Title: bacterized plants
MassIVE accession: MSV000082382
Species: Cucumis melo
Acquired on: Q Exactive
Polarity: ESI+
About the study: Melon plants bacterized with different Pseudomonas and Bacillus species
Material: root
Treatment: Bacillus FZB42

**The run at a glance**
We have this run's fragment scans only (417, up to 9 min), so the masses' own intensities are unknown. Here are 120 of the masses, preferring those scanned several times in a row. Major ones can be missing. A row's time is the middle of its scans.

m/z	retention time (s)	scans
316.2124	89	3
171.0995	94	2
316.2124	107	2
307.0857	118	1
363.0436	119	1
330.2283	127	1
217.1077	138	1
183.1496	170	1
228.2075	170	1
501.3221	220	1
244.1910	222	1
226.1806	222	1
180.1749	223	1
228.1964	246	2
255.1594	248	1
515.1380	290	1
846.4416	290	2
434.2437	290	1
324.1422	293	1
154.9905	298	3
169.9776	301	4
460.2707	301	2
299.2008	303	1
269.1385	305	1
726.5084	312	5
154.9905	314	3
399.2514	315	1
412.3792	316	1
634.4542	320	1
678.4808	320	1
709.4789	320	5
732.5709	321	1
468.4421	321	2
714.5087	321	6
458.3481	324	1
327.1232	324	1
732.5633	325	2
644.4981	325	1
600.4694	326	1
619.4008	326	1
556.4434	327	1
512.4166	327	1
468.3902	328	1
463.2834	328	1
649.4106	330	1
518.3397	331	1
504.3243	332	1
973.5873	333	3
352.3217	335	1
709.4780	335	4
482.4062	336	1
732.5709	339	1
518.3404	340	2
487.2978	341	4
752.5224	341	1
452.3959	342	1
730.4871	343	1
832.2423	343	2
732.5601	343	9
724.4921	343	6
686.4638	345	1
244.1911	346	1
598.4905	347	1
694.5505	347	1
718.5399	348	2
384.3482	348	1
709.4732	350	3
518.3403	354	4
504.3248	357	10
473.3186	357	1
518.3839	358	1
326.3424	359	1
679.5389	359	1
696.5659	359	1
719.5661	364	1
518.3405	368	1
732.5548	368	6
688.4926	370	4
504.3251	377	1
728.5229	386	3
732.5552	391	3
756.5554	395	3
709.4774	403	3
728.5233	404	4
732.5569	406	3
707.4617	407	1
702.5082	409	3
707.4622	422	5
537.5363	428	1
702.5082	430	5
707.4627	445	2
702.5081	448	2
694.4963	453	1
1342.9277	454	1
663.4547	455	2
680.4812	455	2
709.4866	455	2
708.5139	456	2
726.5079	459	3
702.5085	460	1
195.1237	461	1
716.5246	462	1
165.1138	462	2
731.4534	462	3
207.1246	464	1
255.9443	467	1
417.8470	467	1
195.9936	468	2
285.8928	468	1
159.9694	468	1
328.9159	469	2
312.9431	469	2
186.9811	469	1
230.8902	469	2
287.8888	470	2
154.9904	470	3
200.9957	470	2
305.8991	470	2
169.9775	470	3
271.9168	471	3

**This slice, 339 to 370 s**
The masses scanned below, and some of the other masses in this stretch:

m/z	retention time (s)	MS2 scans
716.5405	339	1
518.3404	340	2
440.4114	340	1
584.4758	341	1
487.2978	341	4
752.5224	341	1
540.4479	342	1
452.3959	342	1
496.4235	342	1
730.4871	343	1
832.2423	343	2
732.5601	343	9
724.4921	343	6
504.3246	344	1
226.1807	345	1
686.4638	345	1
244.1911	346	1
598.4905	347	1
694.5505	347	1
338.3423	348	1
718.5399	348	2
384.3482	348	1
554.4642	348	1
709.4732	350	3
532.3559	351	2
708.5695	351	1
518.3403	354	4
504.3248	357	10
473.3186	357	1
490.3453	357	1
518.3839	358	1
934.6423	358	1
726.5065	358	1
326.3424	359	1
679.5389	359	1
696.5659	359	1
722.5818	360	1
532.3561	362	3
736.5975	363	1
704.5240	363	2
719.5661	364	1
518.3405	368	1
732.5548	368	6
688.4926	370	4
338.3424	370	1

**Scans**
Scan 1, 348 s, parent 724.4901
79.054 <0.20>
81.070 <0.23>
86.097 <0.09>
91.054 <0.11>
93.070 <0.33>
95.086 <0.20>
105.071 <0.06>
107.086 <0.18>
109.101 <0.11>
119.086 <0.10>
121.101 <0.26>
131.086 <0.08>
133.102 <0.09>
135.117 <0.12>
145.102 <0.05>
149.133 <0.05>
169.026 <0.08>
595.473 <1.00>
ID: Best ion formula, uncertain: C40H71NO8P+. Confidence 0.86.
Peak formulas, by exact mass: 169.026: C4H10O5P+; 149.133: C11H17+; 145.102: C11H13+; 135.117: C10H15+; 133.102: C10H13+; 131.086: C10H11+; 121.101: C9H13+; 119.086: C9H11+; 109.101: C8H13+; 107.086: C8H11+; 105.071: C8H9+; 95.086: C7H11+; 93.070: C7H9+; 91.054: C7H7+; 81.070: C6H9+; 79.054: C6H7+

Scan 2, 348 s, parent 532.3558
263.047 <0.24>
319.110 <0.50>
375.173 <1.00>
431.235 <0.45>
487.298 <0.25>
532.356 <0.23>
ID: Neutral losses: C2H7N to 487.298. Ranked ion formulas (unconfirmed): C31H51NO4P+ 0.36.

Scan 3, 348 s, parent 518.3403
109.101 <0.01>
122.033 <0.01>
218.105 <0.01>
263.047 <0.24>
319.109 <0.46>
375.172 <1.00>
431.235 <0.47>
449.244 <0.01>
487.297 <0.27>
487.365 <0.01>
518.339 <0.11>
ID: Neutral losses: CH5N to 487.297. Ranked ion formulas (unconfirmed): C30H49NO4P+ 0.39.

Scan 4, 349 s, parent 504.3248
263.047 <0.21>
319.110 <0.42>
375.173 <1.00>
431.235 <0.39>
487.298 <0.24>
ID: Tentatively CC(C)(C)c1cc2c(c(C(C)(C)C)c1)OP(=O)(O)Oc1c(cc(C(C)(C)C)cc1C(C)(C)C)C2 (C29H43O4P, [M+NH4]+). Confidence 0.63.
Peak formulas, by exact mass: 487.298: C29H44O4P+; 431.235: C25H36O4P+; 375.173: C21H28O4P+; 319.110: C17H20O4P+; 263.047: C13H12O4P+
Chance of each structure for C29H43O4P [M+NH4]+: CC(C)(C)c1cc2c(c(C(C)(C)C)c1)OP(=O)(O)Oc1c(cc(C(C)(C)C)cc1C(C)(C)C)C2: 0.63; none of these: 0.37

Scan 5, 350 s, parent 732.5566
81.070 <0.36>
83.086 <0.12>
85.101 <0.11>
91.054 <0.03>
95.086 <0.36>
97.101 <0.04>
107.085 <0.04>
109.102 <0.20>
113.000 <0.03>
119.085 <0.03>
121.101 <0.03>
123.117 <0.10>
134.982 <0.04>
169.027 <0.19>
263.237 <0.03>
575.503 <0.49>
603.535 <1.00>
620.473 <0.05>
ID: C40H79NO8P+; most likely C40H75O8P as [M+NH4]+. No structure assigned. Confidence 0.97.
Peak formulas, by exact mass: 603.535: C39H71O4+; 575.503: C37H67O4+; 169.027: C4H10O5P+; 123.117: C9H15+; 109.102: C8H13+; 95.086: C7H11+; 85.101: C6H13+; 83.086: C6H11+; 81.070: C6H9+

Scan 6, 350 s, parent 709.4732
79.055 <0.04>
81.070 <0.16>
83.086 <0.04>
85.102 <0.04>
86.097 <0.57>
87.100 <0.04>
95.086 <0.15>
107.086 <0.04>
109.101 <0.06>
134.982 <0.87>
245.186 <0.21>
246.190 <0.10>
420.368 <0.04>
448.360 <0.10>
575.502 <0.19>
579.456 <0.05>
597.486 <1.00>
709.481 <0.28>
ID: Low-mass fragments fit 109.101 C8H13+, 95.086 C7H11+, 86.097 C5H12N+, 81.070 C6H9+. Commonly read as 86.097 (leucine or isoleucine immonium), though other structures fit.

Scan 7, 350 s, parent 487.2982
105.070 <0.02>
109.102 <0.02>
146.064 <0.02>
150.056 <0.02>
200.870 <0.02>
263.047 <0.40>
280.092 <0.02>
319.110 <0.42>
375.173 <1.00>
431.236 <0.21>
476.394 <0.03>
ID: Tentatively CC(C)(C)c1cc2c(c(C(C)(C)C)c1)OP(=O)(O)Oc1c(cc(C(C)(C)C)cc1C(C)(C)C)C2 (C29H43O4P, [M+H]+). Confidence 0.54. Likely class: Organic phosphoric acids and derivatives.
Peak formulas, by exact mass: 431.236: C25H36O4P+; 375.173: C21H28O4P+; 319.110: C17H20O4P+; 263.047: C13H12O4P+
Chance of each structure for C29H43O4P [M+H]+: CC(C)(C)c1cc2c(c(C(C)(C)C)c1)OP(=O)(O)Oc1c(cc(C(C)(C)C)cc1C(C)(C)C)C2: 0.54; CC(C)(C)c1ccc2c(C(C)(C)C)c1Cc1c(C(C)(C)C)ccc(c1C(C)(C)C)OP(=O)(O)O2: 0.04; COP1(=O)Oc2c(cc(C(C)(C)C)cc2C(C)(C)C)-c2cc(C(C)(C)C)cc(C(C)(C)C)c2O1: 0.04; CC(C)(C)c1cc2c(c(C(C)(C)C)c1)Cc1c(cc(C(C)(C)C)cc1C(C)(C)C)OP(=O)(O)O2: 0.04; none of these: 0.34

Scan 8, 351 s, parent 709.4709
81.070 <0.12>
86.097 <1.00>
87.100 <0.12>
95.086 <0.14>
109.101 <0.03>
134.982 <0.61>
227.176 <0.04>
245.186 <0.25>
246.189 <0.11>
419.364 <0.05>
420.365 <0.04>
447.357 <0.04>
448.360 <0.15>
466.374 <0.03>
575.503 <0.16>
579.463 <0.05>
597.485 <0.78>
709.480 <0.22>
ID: Low-mass fragments fit 95.086 C7H11+, 86.097 C5H12N+, 81.070 C6H9+. Commonly read as 86.097 (leucine or isoleucine immonium), though other structures fit.

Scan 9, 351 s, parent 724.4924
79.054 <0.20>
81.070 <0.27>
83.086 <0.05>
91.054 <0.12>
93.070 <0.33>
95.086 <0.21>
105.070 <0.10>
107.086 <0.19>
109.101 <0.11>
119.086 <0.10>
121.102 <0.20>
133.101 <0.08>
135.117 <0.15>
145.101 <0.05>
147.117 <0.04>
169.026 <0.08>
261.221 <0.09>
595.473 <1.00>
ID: Best ion formula, uncertain: C40H71NO8P+. Confidence 0.86.
Peak formulas, by exact mass: 261.221: C18H29O+; 169.026: C4H10O5P+; 147.117: C11H15+; 145.101: C11H13+; 135.117: C10H15+; 133.101: C10H13+; 121.102: C9H13+; 119.086: C9H11+; 109.101: C8H13+; 107.086: C8H11+; 105.070: C8H9+; 95.086: C7H11+; 93.070: C7H9+; 91.054: C7H7+; 83.086: C6H11+; 81.070: C6H9+; 79.054: C6H7+

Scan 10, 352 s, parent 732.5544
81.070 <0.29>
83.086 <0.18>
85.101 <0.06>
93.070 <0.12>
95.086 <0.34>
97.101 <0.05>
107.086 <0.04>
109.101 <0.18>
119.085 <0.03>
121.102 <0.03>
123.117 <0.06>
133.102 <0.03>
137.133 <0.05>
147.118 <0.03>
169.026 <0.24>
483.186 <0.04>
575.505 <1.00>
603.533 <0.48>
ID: C40H79NO8P+; most likely C40H75O8P as [M+NH4]+. No structure assigned. Confidence 0.97.
Peak formulas, by exact mass: 575.505: C37H67O4+; 169.026: C4H10O5P+; 137.133: C10H17+; 123.117: C9H15+; 109.101: C8H13+; 97.101: C7H13+; 95.086: C7H11+; 93.070: C7H9+; 85.101: C6H13+; 83.086: C6H11+; 81.070: C6H9+

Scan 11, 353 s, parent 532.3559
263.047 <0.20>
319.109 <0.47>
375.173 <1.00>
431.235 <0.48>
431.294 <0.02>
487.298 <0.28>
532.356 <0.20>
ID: Neutral losses: C2H7N to 487.298. Ranked ion formulas (unconfirmed): C31H51NO4P+ 0.80. If right, neutral C31H50NO4P, [M+H]+. Under C31H51NO4P+: fragments: 487.298 C29H44O4P+, 431.235 C25H36O4P+, 375.173 C21H28O4P+, 319.109 C17H20O4P+, 263.047 C13H12O4P+.

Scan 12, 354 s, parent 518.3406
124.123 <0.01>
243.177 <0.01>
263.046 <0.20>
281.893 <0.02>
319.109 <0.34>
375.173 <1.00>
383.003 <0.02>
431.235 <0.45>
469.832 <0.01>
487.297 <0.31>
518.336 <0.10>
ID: Neutral losses: CH5N to 487.297. Ranked ion formulas (unconfirmed): C30H49NO4P+ 0.35.

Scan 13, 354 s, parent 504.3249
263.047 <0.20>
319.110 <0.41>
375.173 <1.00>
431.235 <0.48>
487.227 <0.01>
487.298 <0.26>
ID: Tentatively CC(C)(C)c1cc2c(c(C(C)(C)C)c1)OP(=O)(O)Oc1c(cc(C(C)(C)C)cc1C(C)(C)C)C2 (C29H43O4P, [M+NH4]+). Confidence 0.63.
Peak formulas, by exact mass: 487.298: C29H44O4P+; 431.235: C25H36O4P+; 375.173: C21H28O4P+; 319.110: C17H20O4P+; 263.047: C13H12O4P+
Chance of each structure for C29H43O4P [M+NH4]+: CC(C)(C)c1cc2c(c(C(C)(C)C)c1)OP(=O)(O)Oc1c(cc(C(C)(C)C)cc1C(C)(C)C)C2: 0.63; none of these: 0.37

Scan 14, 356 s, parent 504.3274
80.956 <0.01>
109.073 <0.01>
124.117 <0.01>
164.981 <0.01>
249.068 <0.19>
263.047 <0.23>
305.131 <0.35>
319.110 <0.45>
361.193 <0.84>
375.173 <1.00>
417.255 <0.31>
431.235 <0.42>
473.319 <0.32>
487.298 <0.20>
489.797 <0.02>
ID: Tentatively CC(C)(C)c1cc2c(c(C(C)(C)C)c1)OP(=O)(O)Oc1c(cc(C(C)(C)C)cc1C(C)(C)C)C2 (C29H43O4P, [M+NH4]+). A better scan would help confirm this. Confidence 0.56.
Peak formulas, by exact mass: 487.298: C29H44O4P+; 431.235: C25H36O4P+; 417.255: C25H38O3P+; 375.173: C21H28O4P+; 361.193: C21H30O3P+; 319.110: C17H20O4P+; 305.131: C17H22O3P+; 263.047: C13H12O4P+; 249.068: C13H14O3P+
Chance of each structure for C29H43O4P [M+NH4]+: CC(C)(C)c1cc2c(c(C(C)(C)C)c1)OP(=O)(O)Oc1c(cc(C(C)(C)C)cc1C(C)(C)C)C2: 0.56; none of these: 0.44

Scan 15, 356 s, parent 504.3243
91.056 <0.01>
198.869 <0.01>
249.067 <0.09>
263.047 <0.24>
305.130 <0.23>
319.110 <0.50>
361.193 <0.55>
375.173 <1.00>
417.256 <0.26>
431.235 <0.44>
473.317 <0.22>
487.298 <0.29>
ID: Tentatively CC(C)(C)c1cc2c(c(C(C)(C)C)c1)OP(=O)(O)Oc1c(cc(C(C)(C)C)cc1C(C)(C)C)C2 (C29H43O4P, [M+NH4]+). A better scan would help confirm this. Confidence 0.57.
Peak formulas, by exact mass: 487.298: C29H44O4P+; 431.235: C25H36O4P+; 417.256: C25H38O3P+; 375.173: C21H28O4P+; 361.193: C21H30O3P+; 319.110: C17H20O4P+; 305.130: C17H22O3P+; 263.047: C13H12O4P+; 249.067: C13H14O3P+
Chance of each structure for C29H43O4P [M+NH4]+: CC(C)(C)c1cc2c(c(C(C)(C)C)c1)OP(=O)(O)Oc1c(cc(C(C)(C)C)cc1C(C)(C)C)C2: 0.57; none of these: 0.43

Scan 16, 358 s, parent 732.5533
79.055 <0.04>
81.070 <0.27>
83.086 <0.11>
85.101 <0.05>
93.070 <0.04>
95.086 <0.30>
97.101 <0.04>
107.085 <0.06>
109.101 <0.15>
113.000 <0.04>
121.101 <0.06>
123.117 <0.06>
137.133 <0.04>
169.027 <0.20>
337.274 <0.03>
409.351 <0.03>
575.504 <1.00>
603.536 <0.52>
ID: C40H79NO8P+; most likely C40H75O8P as [M+NH4]+. No structure assigned. Confidence 0.98.
Peak formulas, by exact mass: 603.536: C39H71O4+; 575.504: C37H67O4+; 169.027: C4H10O5P+; 123.117: C9H15+; 121.101: C9H13+; 109.101: C8H13+; 107.085: C8H11+; 97.101: C7H13+; 95.086: C7H11+; 85.101: C6H13+; 83.086: C6H11+; 81.070: C6H9+; 79.055: C6H7+

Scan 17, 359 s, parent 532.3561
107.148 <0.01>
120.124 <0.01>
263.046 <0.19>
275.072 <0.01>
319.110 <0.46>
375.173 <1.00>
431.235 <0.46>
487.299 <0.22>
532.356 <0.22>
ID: Neutral losses: C2H7N to 487.299. Ranked ion formulas (unconfirmed): C31H51NO4P+ 0.77. If right, neutral C31H50NO4P, [M+H]+. Under C31H51NO4P+: fragments: 487.299 C29H44O4P+, 431.235 C25H36O4P+, 375.173 C21H28O4P+, 319.110 C17H20O4P+, 263.046 C13H12O4P+.

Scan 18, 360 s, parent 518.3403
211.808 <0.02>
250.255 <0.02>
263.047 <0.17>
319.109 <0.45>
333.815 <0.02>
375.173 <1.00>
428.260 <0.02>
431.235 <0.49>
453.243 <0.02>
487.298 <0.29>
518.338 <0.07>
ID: Neutral losses: CH5N to 487.298. Ranked ion formulas (unconfirmed): C30H49NO4P+ 0.35.

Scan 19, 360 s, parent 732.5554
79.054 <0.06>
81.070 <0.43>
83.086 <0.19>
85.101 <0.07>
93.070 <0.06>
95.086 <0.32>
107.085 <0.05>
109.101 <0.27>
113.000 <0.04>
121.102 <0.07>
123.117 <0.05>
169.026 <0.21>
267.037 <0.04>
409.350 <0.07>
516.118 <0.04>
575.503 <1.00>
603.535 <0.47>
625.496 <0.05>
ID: C40H79NO8P+; most likely C40H75O8P as [M+NH4]+. No structure assigned. Confidence 0.97.
Peak formulas, by exact mass: 625.496: C37H70O5P+; 603.535: C39H71O4+; 575.503: C37H67O4+; 169.026: C4H10O5P+; 123.117: C9H15+; 121.102: C9H13+; 113.000: CH6O4P+; 109.101: C8H13+; 107.085: C8H11+; 95.086: C7H11+; 93.070: C7H9+; 85.101: C6H13+; 83.086: C6H11+; 81.070: C6H9+; 79.054: C6H7+

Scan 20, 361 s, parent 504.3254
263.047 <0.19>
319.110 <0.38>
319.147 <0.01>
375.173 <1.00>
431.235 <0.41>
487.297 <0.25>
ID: Tentatively CC(C)(C)c1cc2c(c(C(C)(C)C)c1)OP(=O)(O)Oc1c(cc(C(C)(C)C)cc1C(C)(C)C)C2 (C29H43O4P, [M+NH4]+). Confidence 0.63.
Peak formulas, by exact mass: 487.297: C29H44O4P+; 431.235: C25H36O4P+; 375.173: C21H28O4P+; 319.110: C17H20O4P+; 263.047: C13H12O4P+
Chance of each structure for C29H43O4P [M+NH4]+: CC(C)(C)c1cc2c(c(C(C)(C)C)c1)OP(=O)(O)Oc1c(cc(C(C)(C)C)cc1C(C)(C)C)C2: 0.63; none of these: 0.37

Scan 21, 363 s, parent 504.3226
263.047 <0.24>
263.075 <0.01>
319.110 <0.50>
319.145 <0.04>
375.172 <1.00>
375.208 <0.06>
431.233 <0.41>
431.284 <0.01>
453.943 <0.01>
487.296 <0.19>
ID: Tentatively CC(C)(C)c1cc2c(c(C(C)(C)C)c1)OP(=O)(O)Oc1c(cc(C(C)(C)C)cc1C(C)(C)C)C2 (C29H43O4P, [M+NH4]+). Confidence 0.63.
Peak formulas, by exact mass: 487.296: C29H44O4P+; 431.233: C25H36O4P+; 375.208: C22H32O3P+; 375.172: C21H28O4P+; 319.145: C18H24O3P+; 319.110: C17H20O4P+; 263.047: C13H12O4P+
Chance of each structure for C29H43O4P [M+NH4]+: CC(C)(C)c1cc2c(c(C(C)(C)C)c1)OP(=O)(O)Oc1c(cc(C(C)(C)C)cc1C(C)(C)C)C2: 0.63; none of these: 0.37

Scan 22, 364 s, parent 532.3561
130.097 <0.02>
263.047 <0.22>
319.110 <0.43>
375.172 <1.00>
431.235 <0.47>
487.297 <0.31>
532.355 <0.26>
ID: Neutral losses: C2H7N to 487.297. Ranked ion formulas (unconfirmed): C31H51NO4P+ 0.41.

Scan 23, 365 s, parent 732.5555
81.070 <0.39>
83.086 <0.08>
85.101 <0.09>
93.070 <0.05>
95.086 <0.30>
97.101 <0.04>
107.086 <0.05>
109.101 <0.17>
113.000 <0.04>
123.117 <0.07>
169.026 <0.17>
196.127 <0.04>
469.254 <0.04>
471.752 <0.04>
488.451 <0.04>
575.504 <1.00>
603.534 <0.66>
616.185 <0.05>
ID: C40H79NO8P+; most likely C40H75O8P as [M+NH4]+. No structure assigned. Confidence 0.97. Likely class: Glycerophospholipids.
Peak formulas, by exact mass: 603.534: C39H71O4+; 575.504: C37H67O4+; 169.026: C4H10O5P+; 123.117: C9H15+; 113.000: CH6O4P+; 109.101: C8H13+; 107.086: C8H11+; 97.101: C7H13+; 95.086: C7H11+; 93.070: C7H9+; 85.101: C6H13+; 83.086: C6H11+; 81.070: C6H9+

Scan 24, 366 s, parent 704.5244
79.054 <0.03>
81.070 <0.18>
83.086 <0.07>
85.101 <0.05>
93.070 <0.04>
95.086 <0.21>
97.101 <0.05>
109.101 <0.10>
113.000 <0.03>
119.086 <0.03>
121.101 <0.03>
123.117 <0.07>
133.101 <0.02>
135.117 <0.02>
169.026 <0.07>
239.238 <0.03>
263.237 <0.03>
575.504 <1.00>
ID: [M+NH4]+ of C38H71O8P; a weak lead is CCCCCC=CCC=CCCCCCCCC(=O)OC(COC(=O)CCCCCCCCCCCCCCC)COP(=O)(O)OC or something close to it. Confidence 0.55. Likely class: Glycerophospholipids.
Peak formulas, by exact mass: 575.504: C37H67O4+; 169.026: C4H10O5P+; 123.117: C9H15+; 109.101: C8H13+; 97.101: C7H13+; 95.086: C7H11+; 93.070: C7H9+; 85.101: C6H13+; 83.086: C6H11+; 81.070: C6H9+

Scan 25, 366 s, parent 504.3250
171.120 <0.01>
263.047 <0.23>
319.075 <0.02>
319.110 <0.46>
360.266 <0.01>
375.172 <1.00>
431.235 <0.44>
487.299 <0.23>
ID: Tentatively CC(C)(C)c1cc2c(c(C(C)(C)C)c1)OP(=O)(O)Oc1c(cc(C(C)(C)C)cc1C(C)(C)C)C2 (C29H43O4P, [M+NH4]+). Confidence 0.63.
Peak formulas, by exact mass: 487.299: C29H44O4P+; 431.235: C25H36O4P+; 375.172: C21H28O4P+; 319.110: C17H20O4P+; 263.047: C13H12O4P+
Chance of each structure for C29H43O4P [M+NH4]+: CC(C)(C)c1cc2c(c(C(C)(C)C)c1)OP(=O)(O)Oc1c(cc(C(C)(C)C)cc1C(C)(C)C)C2: 0.63; none of these: 0.37

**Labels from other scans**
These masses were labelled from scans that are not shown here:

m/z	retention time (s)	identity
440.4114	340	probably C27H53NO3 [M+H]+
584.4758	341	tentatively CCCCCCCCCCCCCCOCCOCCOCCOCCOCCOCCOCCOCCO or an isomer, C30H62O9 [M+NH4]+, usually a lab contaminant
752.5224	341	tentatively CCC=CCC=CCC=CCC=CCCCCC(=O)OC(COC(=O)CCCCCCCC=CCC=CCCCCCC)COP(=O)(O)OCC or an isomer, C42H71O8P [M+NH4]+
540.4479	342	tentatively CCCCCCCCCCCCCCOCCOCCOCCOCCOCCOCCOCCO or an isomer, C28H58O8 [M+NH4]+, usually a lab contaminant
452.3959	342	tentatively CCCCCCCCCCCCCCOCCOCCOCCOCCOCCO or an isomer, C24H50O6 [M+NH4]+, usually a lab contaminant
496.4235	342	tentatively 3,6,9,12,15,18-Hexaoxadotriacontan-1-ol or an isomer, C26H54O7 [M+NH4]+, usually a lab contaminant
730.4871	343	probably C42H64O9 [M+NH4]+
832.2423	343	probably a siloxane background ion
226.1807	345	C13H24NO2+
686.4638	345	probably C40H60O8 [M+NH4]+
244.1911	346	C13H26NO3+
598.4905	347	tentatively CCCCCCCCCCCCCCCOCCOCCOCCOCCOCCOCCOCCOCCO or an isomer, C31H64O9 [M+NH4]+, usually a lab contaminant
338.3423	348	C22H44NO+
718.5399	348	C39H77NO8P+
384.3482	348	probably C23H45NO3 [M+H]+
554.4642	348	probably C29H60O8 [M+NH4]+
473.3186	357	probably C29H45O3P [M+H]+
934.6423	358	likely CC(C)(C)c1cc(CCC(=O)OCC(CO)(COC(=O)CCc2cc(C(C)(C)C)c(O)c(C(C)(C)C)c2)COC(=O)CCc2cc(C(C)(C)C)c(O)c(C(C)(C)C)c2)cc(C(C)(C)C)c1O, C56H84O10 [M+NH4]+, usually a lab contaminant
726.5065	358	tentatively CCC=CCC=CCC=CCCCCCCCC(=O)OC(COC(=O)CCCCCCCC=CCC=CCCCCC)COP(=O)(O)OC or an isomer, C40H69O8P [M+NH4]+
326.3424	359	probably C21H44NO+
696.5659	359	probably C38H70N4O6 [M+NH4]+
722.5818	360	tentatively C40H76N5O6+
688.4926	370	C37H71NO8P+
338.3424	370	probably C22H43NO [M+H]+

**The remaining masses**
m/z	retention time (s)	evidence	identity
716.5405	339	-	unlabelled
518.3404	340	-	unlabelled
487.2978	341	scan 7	tentatively CC(C)(C)c1cc2c(c(C(C)(C)C)c1)OP(=O)(O)Oc1c(cc(C(C)(C)C)cc1C(C)(C)C)C2, C29H43O4P [M+H]+, usually a lab contaminant
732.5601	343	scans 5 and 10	probably C40H75O8P [M+NH4]+
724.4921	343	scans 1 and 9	tentatively C40H71NO8P+
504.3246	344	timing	probably [M+NH4]+ of the molecule that gives 487.2978 (C29H43O4P), usually a lab contaminant
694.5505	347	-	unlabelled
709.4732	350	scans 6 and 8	unlabelled
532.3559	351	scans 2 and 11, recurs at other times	unlabelled (perhaps background, or a peak's tail)
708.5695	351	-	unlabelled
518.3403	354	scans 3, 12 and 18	unlabelled
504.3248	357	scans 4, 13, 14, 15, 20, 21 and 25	tentatively CC(C)(C)c1cc2c(c(C(C)(C)C)c1)OP(=O)(O)Oc1c(cc(C(C)(C)C)cc1C(C)(C)C)C2, C29H43O4P [M+NH4]+, usually a lab contaminant
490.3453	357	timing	probably [M+NH4]+ of the molecule that gives 473.3186 (C29H45O3P)
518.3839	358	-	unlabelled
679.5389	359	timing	probably [M+H]+ of the molecule that gives 696.5659 (C38H70N4O6)
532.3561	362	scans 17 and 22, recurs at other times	unlabelled (perhaps background, or a peak's tail)
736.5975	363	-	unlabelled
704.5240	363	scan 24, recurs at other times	tentatively CCCCCC=CCC=CCCCCCCCC(=O)OC(COC(=O)CCCCCCCCCCCCCCC)COP(=O)(O)OC or an isomer, C38H71O8P [M+NH4]+ (perhaps background, or a peak's tail)
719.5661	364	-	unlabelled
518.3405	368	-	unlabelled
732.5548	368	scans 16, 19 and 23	probably C40H75O8P [M+NH4]+

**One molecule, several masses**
- At 341 s, 2 masses probably come from one molecule, tentatively CC(C)(C)c1cc2c(c(C(C)(C)C)c1)OP(=O)(O)Oc1c(cc(C(C)(C)C)cc1C(C)(C)C)C2 (C29H43O4P), usually a lab contaminant: 487.2978 [M+H]+ and 504.3246 [M+NH4]+.
- At 357 s, 2 masses probably come from one molecule, C29H45O3P: 473.3186 [M+H]+ and 490.3453 [M+NH4]+.
- At 359 s, 2 masses probably come from one molecule, C38H70N4O6: 696.5659 [M+NH4]+ and 679.5389 [M+H]+.